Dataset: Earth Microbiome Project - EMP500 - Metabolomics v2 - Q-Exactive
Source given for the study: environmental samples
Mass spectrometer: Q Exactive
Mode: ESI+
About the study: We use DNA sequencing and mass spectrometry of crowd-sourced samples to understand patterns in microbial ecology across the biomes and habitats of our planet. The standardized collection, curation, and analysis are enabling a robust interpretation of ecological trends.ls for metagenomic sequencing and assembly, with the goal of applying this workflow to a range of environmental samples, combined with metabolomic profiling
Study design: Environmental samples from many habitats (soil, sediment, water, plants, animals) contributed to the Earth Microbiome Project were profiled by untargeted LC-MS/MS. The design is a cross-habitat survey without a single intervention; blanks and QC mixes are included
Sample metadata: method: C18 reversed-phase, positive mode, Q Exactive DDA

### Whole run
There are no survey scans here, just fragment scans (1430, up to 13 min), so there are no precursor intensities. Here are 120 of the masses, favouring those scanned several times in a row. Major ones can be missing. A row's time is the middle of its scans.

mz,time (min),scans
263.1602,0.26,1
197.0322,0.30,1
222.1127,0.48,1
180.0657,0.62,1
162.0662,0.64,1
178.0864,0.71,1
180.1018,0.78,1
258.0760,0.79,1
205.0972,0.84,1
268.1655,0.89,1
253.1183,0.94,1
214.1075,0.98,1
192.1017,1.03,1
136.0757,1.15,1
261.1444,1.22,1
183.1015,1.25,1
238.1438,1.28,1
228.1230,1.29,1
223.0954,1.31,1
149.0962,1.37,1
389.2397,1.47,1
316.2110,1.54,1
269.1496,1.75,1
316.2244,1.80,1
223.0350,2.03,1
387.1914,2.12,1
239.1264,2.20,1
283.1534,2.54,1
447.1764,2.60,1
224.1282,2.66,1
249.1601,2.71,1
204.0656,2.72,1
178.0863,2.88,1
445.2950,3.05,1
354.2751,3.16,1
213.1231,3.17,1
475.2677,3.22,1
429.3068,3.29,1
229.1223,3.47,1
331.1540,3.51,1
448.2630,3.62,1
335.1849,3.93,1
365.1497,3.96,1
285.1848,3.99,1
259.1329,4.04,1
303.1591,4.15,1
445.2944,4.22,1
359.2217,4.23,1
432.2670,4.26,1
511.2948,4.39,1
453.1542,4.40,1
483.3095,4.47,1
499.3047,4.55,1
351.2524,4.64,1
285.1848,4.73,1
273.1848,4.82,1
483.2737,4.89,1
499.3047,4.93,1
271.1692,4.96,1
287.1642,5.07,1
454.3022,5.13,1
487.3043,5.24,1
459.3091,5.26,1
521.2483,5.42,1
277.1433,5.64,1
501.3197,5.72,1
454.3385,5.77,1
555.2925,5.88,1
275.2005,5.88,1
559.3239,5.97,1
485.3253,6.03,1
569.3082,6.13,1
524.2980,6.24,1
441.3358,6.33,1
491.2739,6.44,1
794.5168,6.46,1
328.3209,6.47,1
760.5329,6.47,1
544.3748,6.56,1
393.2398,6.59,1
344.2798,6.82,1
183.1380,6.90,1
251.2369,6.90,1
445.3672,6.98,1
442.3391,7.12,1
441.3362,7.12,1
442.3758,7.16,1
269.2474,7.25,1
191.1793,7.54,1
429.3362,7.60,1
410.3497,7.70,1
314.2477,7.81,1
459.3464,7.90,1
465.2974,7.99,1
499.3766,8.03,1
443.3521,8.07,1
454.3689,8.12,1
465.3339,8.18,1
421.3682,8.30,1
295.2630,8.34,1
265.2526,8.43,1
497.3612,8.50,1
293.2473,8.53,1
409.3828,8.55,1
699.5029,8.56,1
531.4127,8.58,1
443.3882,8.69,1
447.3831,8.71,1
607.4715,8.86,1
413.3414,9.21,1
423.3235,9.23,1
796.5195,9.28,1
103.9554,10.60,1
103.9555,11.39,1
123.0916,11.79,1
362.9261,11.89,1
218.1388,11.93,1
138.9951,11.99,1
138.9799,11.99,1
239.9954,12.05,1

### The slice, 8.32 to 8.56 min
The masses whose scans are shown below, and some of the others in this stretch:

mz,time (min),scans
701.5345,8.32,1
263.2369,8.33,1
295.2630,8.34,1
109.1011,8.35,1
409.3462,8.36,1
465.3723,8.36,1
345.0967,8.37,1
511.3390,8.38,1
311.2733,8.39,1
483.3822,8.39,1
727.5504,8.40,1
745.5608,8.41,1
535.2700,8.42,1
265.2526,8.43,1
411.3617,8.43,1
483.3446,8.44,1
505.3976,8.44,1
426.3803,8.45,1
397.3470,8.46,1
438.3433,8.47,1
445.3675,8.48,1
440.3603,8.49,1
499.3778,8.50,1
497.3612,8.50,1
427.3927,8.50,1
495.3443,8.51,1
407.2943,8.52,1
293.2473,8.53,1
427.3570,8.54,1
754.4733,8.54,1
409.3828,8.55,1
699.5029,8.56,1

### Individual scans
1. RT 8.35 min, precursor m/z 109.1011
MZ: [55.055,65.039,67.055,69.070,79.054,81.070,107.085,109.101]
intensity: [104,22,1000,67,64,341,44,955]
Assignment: Composition C8H13+; not identified further. May be an in-source fragment.
Peaks:
- 109.101 = C8H13+ precursor
- 81.070 = C6H9+ loss of C2H4
- 79.054 = C6H7+ loss of C2H6
- 69.070 = C5H9+ loss of C3H4
- 67.055 = C5H7+ loss of C3H6
- 55.055 = C4H7+ loss of C4H6

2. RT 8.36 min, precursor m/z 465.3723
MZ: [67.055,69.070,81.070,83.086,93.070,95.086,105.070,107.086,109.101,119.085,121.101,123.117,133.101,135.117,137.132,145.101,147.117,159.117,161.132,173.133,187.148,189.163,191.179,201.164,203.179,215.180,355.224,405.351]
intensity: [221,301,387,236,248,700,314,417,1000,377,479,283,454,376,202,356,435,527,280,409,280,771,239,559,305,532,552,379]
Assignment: Composition C32H49O2+; not identified further. Class: Prenol lipids.
Peaks:
- 405.351 = C30H45+ loss of C2H4O2
- 215.180 = C16H23+
- 203.179 = C15H23+
- 201.164 = C15H21+
- 191.179 = C14H23+
- 189.163 = C14H21+
- 187.148 = C14H19+
- 137.132 = C10H17+
- 119.085 = C9H11+
- 109.101 = C8H13+
- 107.086 = C8H11+
- 105.070 = C8H9+
- 95.086 = C7H11+
- 93.070 = C7H9+
- 83.086 = C6H11+
- 81.070 = C6H9+
- 69.070 = C5H9+
- 67.055 = C5H7+

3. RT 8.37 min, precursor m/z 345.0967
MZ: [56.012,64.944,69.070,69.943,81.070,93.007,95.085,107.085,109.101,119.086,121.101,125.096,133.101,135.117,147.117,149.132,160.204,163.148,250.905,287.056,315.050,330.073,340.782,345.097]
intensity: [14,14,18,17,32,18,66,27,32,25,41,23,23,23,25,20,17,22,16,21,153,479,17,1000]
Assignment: [M+H]+ of C18H16O7; a weak lead is Pachypodol, COc1cc(O)c2c(=O)c(OC)c(-c3ccc(O)c(OC)c3)oc2c1 or something close to it. Class: Flavonoids.
Peaks:
- 345.097 = C18H17O7+ precursor
- 330.073 = C17H14O7+•
- 315.050 = C16H11O7+ loss of C2H6
- 287.056 = C15H11O6+ loss of C3H6O
- 119.086 = C9H11+
- 107.085 = C8H11+
- 95.085 = C7H11+
- 81.070 = C6H9+
Ranked candidates for C18H16O7 [M+H]+:
- Pachypodol, COc1cc(O)c2c(=O)c(OC)c(-c3ccc(O)c(OC)c3)oc2c1: 8%
- Ayanin, COc1cc(O)c2c(=O)c(OC)c(-c3ccc(OC)c(O)c3)oc2c1: 6%
- not listed: 86%

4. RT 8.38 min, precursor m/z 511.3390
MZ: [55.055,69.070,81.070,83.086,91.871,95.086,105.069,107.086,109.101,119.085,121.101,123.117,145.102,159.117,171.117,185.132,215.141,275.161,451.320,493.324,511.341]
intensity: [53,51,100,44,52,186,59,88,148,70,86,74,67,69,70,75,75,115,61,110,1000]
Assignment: C30H48NaO5+; most likely C30H48O5 as [M+Na]+. No structure assigned.
Peaks:
- 511.341 = C30H48NaO5+ precursor
- 451.320 = C30H43O3+
- 275.161 = C15H24NaO3+
- 215.141 = C13H20NaO+
- 185.132 = C14H17+
- 171.117 = C13H15+
- 119.085 = C9H11+
- 109.101 = C8H13+
- 107.086 = C8H11+
- 105.069 = C8H9+
- 95.086 = C7H11+
- 83.086 = C6H11+
- 81.070 = C6H9+
- 69.070 = C5H9+
- 55.055 = C4H7+
Ranked candidates for C30H48O5 [M+Na]+:
- alisol F, CC1CC(C(O)C(C)(C)O)OC2CC3(C)C(=C12)CC(O)C1C2(C)CCC(=O)C(C)(C)C2CCC13C: 13%
- CC1=C(CCC2(C)C(C)CCC3OC4(O)CCC32OC4(C)C)C2(C)CCC(=O)C(C)(C)OC2CC1: 5%
- CC1=C(CC(O)C2=C(C)CCC3OC(C)(C)C(O)CCC23C)C2(C)CCC(=O)C(C)(C)OC2CC1 (in silico): 3%
- not listed: 79%

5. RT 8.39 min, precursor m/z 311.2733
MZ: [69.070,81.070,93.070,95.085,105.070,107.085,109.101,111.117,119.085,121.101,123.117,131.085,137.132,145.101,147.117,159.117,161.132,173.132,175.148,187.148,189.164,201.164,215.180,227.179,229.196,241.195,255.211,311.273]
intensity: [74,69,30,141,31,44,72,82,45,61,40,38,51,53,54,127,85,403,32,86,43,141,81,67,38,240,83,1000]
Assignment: Best ion formula, uncertain: C23H35+.
Peaks:
- 311.273 = C23H35+ precursor
- 255.211 = C19H27+ loss of C4H8
- 241.195 = C18H25+ loss of C5H10
- 229.196 = C17H25+ loss of C6H10
- 227.179 = C17H23+ loss of C6H12
- 215.180 = C16H23+ loss of C7H12
- 201.164 = C15H21+
- 189.164 = C14H21+
- 187.148 = C14H19+
- 175.148 = C13H19+
- 137.132 = C10H17+
- 131.085 = C10H11+
- 119.085 = C9H11+
- 111.117 = C8H15+
- 109.101 = C8H13+
- 107.085 = C8H11+
- 105.070 = C8H9+
- 95.085 = C7H11+
- 93.070 = C7H9+
- 81.070 = C6H9+
- 69.070 = C5H9+

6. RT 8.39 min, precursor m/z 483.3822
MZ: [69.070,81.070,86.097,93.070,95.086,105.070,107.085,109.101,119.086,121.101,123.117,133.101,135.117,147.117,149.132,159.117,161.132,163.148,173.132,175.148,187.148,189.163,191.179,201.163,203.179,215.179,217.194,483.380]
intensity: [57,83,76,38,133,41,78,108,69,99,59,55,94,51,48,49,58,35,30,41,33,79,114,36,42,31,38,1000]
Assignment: Fragments with one fitting formula: 163.148 C12H19+, 149.132 C11H17+, 119.086 C9H11+, 109.101 C8H13+, 107.085 C8H11+, 105.070 C8H9+, 95.086 C7H11+, 93.070 C7H9+, 86.097 C5H12N+, 81.070 C6H9+, 69.070 C5H9+. Commonly read as 86.097 (leucine or isoleucine immonium), though other structures fit.

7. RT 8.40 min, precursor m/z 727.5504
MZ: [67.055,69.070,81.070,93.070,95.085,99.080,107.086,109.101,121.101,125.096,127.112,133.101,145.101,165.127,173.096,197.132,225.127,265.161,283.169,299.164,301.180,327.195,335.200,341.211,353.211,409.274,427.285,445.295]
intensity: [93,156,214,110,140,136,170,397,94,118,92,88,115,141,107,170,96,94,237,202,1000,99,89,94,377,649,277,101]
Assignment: Best ion formula, uncertain: C45H75O7+.
Peaks:
- 445.295 = C27H41O5+
- 427.285 = C27H39O4+
- 409.274 = C27H37O3+
- 353.211 = C23H29O3+
- 341.211 = C22H29O3+
- 335.200 = C23H27O2+
- 327.195 = C21H27O3+
- 301.180 = C19H25O3+
- 299.164 = C19H23O3+
- 283.169 = C19H23O2+
- 225.127 = C16H17O+
- 197.132 = C15H17+
- 173.096 = C12H13O+
- 165.127 = C11H17O+
- 127.112 = C8H15O+
- 125.096 = C8H13O+
- 109.101 = C8H13+
- 107.086 = C8H11+
- 99.080 = C6H11O+
- 95.085 = C7H11+
- 93.070 = C7H9+
- 81.070 = C6H9+
- 69.070 = C5H9+
- 67.055 = C5H7+

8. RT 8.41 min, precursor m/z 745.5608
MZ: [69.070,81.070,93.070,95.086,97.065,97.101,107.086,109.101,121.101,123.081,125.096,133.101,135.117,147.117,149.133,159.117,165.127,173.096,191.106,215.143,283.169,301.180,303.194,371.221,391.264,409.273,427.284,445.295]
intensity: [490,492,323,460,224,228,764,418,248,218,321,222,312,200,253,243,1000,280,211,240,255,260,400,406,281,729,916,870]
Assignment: C45H77O8+; most likely C45H76O8 as [M+H]+. No structure assigned.
Peaks:
- 445.295 = C27H41O5+
- 427.284 = C27H39O4+
- 409.273 = C27H37O3+
- 391.264 = C27H35O2+
- 371.221 = C23H31O4+
- 303.194 = C19H27O3+
- 301.180 = C19H25O3+
- 283.169 = C19H23O2+
- 215.143 = C15H19O+
- 191.106 = C12H15O2+
- 173.096 = C12H13O+
- 165.127 = C11H17O+
- 149.133 = C11H17+
- 125.096 = C8H13O+
- 123.081 = C8H11O+
- 109.101 = C8H13+
- 107.086 = C8H11+
- 97.101 = C7H13+
- 97.065 = C6H9O+
- 95.086 = C7H11+
- 93.070 = C7H9+
- 81.070 = C6H9+
- 69.070 = C5H9+
Ranked candidates for C45H76O8 [M+H]+:
- CCCCCCCCC=CCCCCCCCC(=O)OC(CCC(C)(C)O)C(C)(O)C1CCC2(O)C3=CC(=O)C4CC(O)C(O)CC4(C)C3CCC12C: 15%
- not listed: 85%

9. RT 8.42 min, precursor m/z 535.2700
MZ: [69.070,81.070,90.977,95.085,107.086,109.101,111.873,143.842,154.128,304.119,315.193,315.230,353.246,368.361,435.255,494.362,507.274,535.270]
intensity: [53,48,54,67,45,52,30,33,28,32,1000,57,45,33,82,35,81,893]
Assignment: Fragments with one fitting formula: 109.101 C8H13+, 95.085 C7H11+, 69.070 C5H9+.

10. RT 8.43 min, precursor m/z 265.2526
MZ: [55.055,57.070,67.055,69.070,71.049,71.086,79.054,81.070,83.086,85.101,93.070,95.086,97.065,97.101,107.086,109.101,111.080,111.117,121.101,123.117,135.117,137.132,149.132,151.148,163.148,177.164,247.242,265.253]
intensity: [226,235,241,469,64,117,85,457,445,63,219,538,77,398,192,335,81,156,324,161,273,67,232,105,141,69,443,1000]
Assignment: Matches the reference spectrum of FA 18:1: C18H34O2, ion [M+H-H2O]+. (fatty acid).
Peaks:
- 265.253 = C18H33O+ precursor
- 247.242 = C18H31+ loss of H2O
- 177.164 = C13H21+ loss of C5H12O
- 163.148 = C12H19+
- 151.148 = C11H19+
- 149.132 = C11H17+
- 137.132 = C10H17+
- 111.117 = C8H15+
- 111.080 = C7H11O+
- 109.101 = C8H13+
- 107.086 = C8H11+
- 97.101 = C7H13+
- 97.065 = C6H9O+
- 95.086 = C7H11+
- 93.070 = C7H9+
- 85.101 = C6H13+
- 83.086 = C6H11+
- 81.070 = C6H9+
- 79.054 = C6H7+
- 71.086 = C5H11+
- 71.049 = C4H7O+
- 69.070 = C5H9+
- 67.055 = C5H7+
- 57.070 = C4H9+
- 55.055 = C4H7+

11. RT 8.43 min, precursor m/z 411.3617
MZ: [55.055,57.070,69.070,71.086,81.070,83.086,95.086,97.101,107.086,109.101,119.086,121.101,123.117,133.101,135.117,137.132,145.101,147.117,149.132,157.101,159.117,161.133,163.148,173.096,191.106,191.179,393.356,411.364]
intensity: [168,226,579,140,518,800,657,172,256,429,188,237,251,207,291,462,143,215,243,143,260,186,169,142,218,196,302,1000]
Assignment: Composition C29H47O+; not identified further. Class: Steroids and steroid derivatives.
Peaks:
- 411.364 = C29H47O+ precursor
- 191.179 = C14H23+
- 173.096 = C12H13O+
- 163.148 = C12H19+
- 157.101 = C12H13+
- 149.132 = C11H17+
- 137.132 = C10H17+
- 119.086 = C9H11+
- 109.101 = C8H13+
- 107.086 = C8H11+
- 97.101 = C7H13+
- 95.086 = C7H11+
- 83.086 = C6H11+
- 81.070 = C6H9+
- 71.086 = C5H11+
- 69.070 = C5H9+
- 57.070 = C4H9+
- 55.055 = C4H7+

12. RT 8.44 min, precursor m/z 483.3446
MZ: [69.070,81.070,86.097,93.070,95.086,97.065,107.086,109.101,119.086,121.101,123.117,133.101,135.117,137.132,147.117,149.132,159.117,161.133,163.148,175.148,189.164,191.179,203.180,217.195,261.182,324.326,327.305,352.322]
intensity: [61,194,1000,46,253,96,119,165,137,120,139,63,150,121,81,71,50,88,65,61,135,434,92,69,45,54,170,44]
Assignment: Fragments with one fitting formula: 163.148 C12H19+, 149.132 C11H17+, 137.132 C10H17+, 119.086 C9H11+, 109.101 C8H13+, 107.086 C8H11+, 97.065 C6H9O+, 95.086 C7H11+, 86.097 C5H12N+, 81.070 C6H9+, 69.070 C5H9+. Commonly read as 86.097 (leucine or isoleucine immonium), though other structures fit.

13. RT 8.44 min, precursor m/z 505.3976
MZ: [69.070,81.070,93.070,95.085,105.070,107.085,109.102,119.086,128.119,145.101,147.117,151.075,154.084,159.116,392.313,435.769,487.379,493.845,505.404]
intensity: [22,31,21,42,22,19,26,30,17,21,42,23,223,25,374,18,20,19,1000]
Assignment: Fragments with one fitting formula: 119.086 C9H11+, 109.102 C8H13+, 107.085 C8H11+, 105.070 C8H9+, 95.085 C7H11+, 93.070 C7H9+, 81.070 C6H9+, 69.070 C5H9+.

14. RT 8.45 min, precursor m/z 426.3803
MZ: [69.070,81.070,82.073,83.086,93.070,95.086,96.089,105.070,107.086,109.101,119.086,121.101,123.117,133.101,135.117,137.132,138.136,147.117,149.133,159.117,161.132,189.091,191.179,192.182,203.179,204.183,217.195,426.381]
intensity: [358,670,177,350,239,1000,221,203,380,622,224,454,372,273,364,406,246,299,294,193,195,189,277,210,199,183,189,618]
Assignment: Fragments with one fitting formula: 137.132 C10H17+, 119.086 C9H11+, 109.101 C8H13+, 107.086 C8H11+, 105.070 C8H9+, 95.086 C7H11+, 93.070 C7H9+, 83.086 C6H11+, 81.070 C6H9+, 69.070 C5H9+.

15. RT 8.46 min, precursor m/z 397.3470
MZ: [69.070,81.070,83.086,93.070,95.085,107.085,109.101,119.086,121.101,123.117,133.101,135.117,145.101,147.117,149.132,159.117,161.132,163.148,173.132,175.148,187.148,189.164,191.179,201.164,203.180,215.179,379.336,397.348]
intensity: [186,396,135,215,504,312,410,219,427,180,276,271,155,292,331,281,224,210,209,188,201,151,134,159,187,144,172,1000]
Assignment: Composition C28H45O+; not identified further. Class: Steroids and steroid derivatives.
Peaks:
- 397.348 = C28H45O+ precursor
- 379.336 = C28H43+ loss of H2O
- 215.179 = C16H23+
- 203.180 = C15H23+
- 201.164 = C15H21+
- 191.179 = C14H23+
- 189.164 = C14H21+
- 187.148 = C14H19+
- 175.148 = C13H19+
- 163.148 = C12H19+
- 149.132 = C11H17+
- 119.086 = C9H11+
- 109.101 = C8H13+
- 107.085 = C8H11+
- 95.085 = C7H11+
- 93.070 = C7H9+
- 83.086 = C6H11+
- 81.070 = C6H9+
- 69.070 = C5H9+
Ranked candidates for C28H44O [M+H]+:
- ergosta-5,7,24(28)-trien-3beta-ol, C=C(CCC(C)C1CCC2C3=CC=C4CC(O)CCC4(C)C3CCC21C)C(C)C: 8%
- Vitamin D2, C=C1CCC(O)CC1=CC=C1CCCC2(C)C1CCC2C(C)C=CC(C)C(C)C: 5%
- not listed: 87%

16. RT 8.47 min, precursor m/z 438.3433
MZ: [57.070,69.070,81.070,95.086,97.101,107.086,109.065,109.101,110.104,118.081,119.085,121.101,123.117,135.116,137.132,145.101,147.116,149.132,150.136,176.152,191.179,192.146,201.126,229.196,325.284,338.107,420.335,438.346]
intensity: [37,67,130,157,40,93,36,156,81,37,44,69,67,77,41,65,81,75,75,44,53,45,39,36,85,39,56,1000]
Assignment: Fragments with one fitting formula: 149.132 C11H17+, 137.132 C10H17+, 119.085 C9H11+, 109.101 C8H13+, 109.065 C7H9O+, 107.086 C8H11+, 97.101 C7H13+, 95.086 C7H11+, 81.070 C6H9+, 69.070 C5H9+. Ranked ion formulas (unconfirmed): C22H48NO7+ 0.40.

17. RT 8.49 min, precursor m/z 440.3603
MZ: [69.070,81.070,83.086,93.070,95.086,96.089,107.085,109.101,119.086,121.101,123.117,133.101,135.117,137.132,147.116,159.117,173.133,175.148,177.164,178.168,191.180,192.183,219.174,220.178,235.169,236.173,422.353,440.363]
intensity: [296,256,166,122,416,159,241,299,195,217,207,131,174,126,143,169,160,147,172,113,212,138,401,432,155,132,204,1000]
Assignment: Composition C30H47O2+; not identified further. The selected precursor is its M+1 isotope peak.

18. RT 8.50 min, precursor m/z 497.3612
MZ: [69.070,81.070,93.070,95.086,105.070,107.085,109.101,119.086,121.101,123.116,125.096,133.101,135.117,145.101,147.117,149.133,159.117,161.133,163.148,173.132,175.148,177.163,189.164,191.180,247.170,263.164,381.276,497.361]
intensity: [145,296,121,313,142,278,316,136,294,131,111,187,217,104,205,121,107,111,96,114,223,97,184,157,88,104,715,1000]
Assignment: Best ion formula, uncertain: C32H49O4+.
Peaks:
- 497.361 = C32H49O4+ precursor
- 263.164 = C16H23O3+
- 247.170 = C16H23O2+
- 191.180 = C14H23+
- 189.164 = C14H21+
- 177.163 = C13H21+
- 175.148 = C13H19+
- 163.148 = C12H19+
- 149.133 = C11H17+
- 125.096 = C8H13O+
- 119.086 = C9H11+
- 109.101 = C8H13+
- 107.085 = C8H11+
- 105.070 = C8H9+
- 95.086 = C7H11+
- 93.070 = C7H9+
- 81.070 = C6H9+
- 69.070 = C5H9+

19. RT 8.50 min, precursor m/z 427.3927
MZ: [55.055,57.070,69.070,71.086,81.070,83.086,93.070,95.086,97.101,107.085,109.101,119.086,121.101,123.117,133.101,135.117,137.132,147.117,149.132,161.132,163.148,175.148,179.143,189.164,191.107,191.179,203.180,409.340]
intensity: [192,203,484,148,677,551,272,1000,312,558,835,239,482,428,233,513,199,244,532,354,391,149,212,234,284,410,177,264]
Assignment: C30H51O+; most likely C30H50O as [M+H]+. No structure assigned. Class: Prenol lipids.
Peaks:
- 203.180 = C15H23+
- 191.179 = C14H23+
- 189.164 = C14H21+
- 179.143 = C12H19O+
- 175.148 = C13H19+
- 163.148 = C12H19+
- 149.132 = C11H17+
- 137.132 = C10H17+
- 119.086 = C9H11+
- 109.101 = C8H13+
- 107.085 = C8H11+
- 97.101 = C7H13+
- 95.086 = C7H11+
- 93.070 = C7H9+
- 83.086 = C6H11+
- 81.070 = C6H9+
- 71.086 = C5H11+
- 69.070 = C5H9+
- 57.070 = C4H9+
- 55.055 = C4H7+
Ranked candidates for C30H50O [M+H]+:
- Friedelin, CC1C(=O)CCC2C1(C)CCC1C2(C)CCC2(C)C3CC(C)(C)CCC3(C)CCC12C: 48%
- Germanicol, CC1(C)C=C2C3CCC4C5(C)CCC(O)C(C)(C)C5CCC4(C)C3(C)CCC2(C)CC1: 8%
- CC1C(=O)CCC2C1(C)CCC1(C)C3(C)CCC4(C)CCC(C)(C)CC4C3CCC21C: 5%
- CC1CC(C)(C)CC2C1CCC1(C)C3CCC4(C)C(C)C(=O)CCC4C3(C)CCC21C: 3%
- not listed: 36%

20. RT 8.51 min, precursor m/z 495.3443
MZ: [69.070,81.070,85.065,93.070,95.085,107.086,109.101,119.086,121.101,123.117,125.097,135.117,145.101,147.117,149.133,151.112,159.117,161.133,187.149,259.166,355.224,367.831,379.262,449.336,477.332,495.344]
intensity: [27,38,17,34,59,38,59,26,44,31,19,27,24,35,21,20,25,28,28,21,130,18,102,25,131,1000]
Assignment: Best ion formula, uncertain: C30H48NaO4+.
Peaks:
- 495.344 = C30H48NaO4+ precursor
- 477.332 = C30H46NaO3+ loss of H2O
- 379.262 = C24H36NaO2+
- 355.224 = C21H32NaO3+
- 259.166 = C15H24NaO2+
- 187.149 = C14H19+
- 151.112 = C10H15O+
- 149.133 = C11H17+
- 125.097 = C8H13O+
- 119.086 = C9H11+
- 109.101 = C8H13+
- 107.086 = C8H11+
- 95.085 = C7H11+
- 93.070 = C7H9+
- 85.065 = C5H9O+
- 81.070 = C6H9+
- 69.070 = C5H9+

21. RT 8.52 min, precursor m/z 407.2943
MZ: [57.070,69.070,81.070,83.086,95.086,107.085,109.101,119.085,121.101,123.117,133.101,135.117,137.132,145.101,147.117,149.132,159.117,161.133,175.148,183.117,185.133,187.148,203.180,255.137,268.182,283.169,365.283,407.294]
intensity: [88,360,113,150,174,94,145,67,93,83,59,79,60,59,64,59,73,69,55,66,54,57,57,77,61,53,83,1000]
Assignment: Composition C28H39O2+; not identified further. Another ion of the same compound would help confirm this.
Peaks:
- 407.294 = C28H39O2+ precursor
- 365.283 = C26H37O+ loss of C2H2O
- 283.169 = C19H23O2+
- 268.182 = C19H24O+•
- 255.137 = C17H19O2+
- 203.180 = C15H23+
- 187.148 = C14H19+
- 185.133 = C14H17+
- 183.117 = C14H15+
- 175.148 = C13H19+
- 149.132 = C11H17+
- 137.132 = C10H17+
- 119.085 = C9H11+
- 109.101 = C8H13+
- 107.085 = C8H11+
- 95.086 = C7H11+
- 83.086 = C6H11+
- 81.070 = C6H9+
- 69.070 = C5H9+
- 57.070 = C4H9+

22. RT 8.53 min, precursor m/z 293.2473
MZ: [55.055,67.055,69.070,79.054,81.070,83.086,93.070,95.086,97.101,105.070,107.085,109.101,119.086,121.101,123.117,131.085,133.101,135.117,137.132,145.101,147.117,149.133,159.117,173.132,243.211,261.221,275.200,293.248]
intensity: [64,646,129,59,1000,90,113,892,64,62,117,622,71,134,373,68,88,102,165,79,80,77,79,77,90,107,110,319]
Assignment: Tentatively the lipid FA 18:3 methyl ester (C19H32O2, [M+H]+).
Peaks:
- 293.248 = C19H33O2+ precursor
- 261.221 = C18H29O+ loss of CH4O
- 243.211 = C18H27+
- 149.133 = C11H17+
- 137.132 = C10H17+
- 131.085 = C10H11+
- 119.086 = C9H11+
- 109.101 = C8H13+
- 107.085 = C8H11+
- 105.070 = C8H9+
- 97.101 = C7H13+
- 95.086 = C7H11+
- 93.070 = C7H9+
- 83.086 = C6H11+
- 81.070 = C6H9+
- 79.054 = C6H7+
- 69.070 = C5H9+
- 67.055 = C5H7+
- 55.055 = C4H7+

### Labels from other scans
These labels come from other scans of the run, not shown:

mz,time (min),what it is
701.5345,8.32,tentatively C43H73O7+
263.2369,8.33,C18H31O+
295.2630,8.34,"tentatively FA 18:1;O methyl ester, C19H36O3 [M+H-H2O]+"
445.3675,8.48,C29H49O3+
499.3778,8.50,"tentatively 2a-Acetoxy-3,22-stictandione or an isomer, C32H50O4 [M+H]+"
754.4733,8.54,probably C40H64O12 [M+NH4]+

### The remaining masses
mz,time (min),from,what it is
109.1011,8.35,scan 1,C8H13+
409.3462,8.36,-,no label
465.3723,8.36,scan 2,C32H49O2+
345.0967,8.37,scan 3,"tentatively Pachypodol or an isomer, C18H16O7 [M+H]+"
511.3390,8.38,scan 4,probably C30H48O5 [M+Na]+
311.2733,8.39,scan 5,tentatively C23H35+
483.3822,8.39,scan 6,no label
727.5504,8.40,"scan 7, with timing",probably [M+H-H2O]+ of the molecule that gives 745.5608 (C45H76O8)
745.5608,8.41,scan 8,probably C45H76O8 [M+H]+
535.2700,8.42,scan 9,no label
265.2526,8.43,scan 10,"putatively FA 18:1, C18H34O2 [M+H-H2O]+"
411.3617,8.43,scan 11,C29H47O+
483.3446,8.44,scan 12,no label
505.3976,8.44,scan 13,no label
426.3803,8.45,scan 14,no label
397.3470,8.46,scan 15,C28H45O+
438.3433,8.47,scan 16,no label
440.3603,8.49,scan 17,perhaps an isotope peak of C30H47O2+
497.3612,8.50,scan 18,tentatively C32H49O4+
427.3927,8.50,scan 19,probably C30H50O [M+H]+
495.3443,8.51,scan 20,tentatively C30H48NaO4+
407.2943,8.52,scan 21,probably C28H39O2+
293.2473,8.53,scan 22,"tentatively FA 18:3 methyl ester, C19H32O2 [M+H]+"
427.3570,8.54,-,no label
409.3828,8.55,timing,probably [M+H-H2O]+ of the molecule that gives 427.3927 (C30H50O)
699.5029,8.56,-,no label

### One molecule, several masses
- At 8.41 min, 2 masses probably come from one molecule, C45H76O8: 745.5608 [M+H]+ and 727.5504 [M+H-H2O]+.
- At 8.50 min, 2 masses probably come from one molecule, C30H50O: 427.3927 [M+H]+ and 409.3828 [M+H-H2O]+.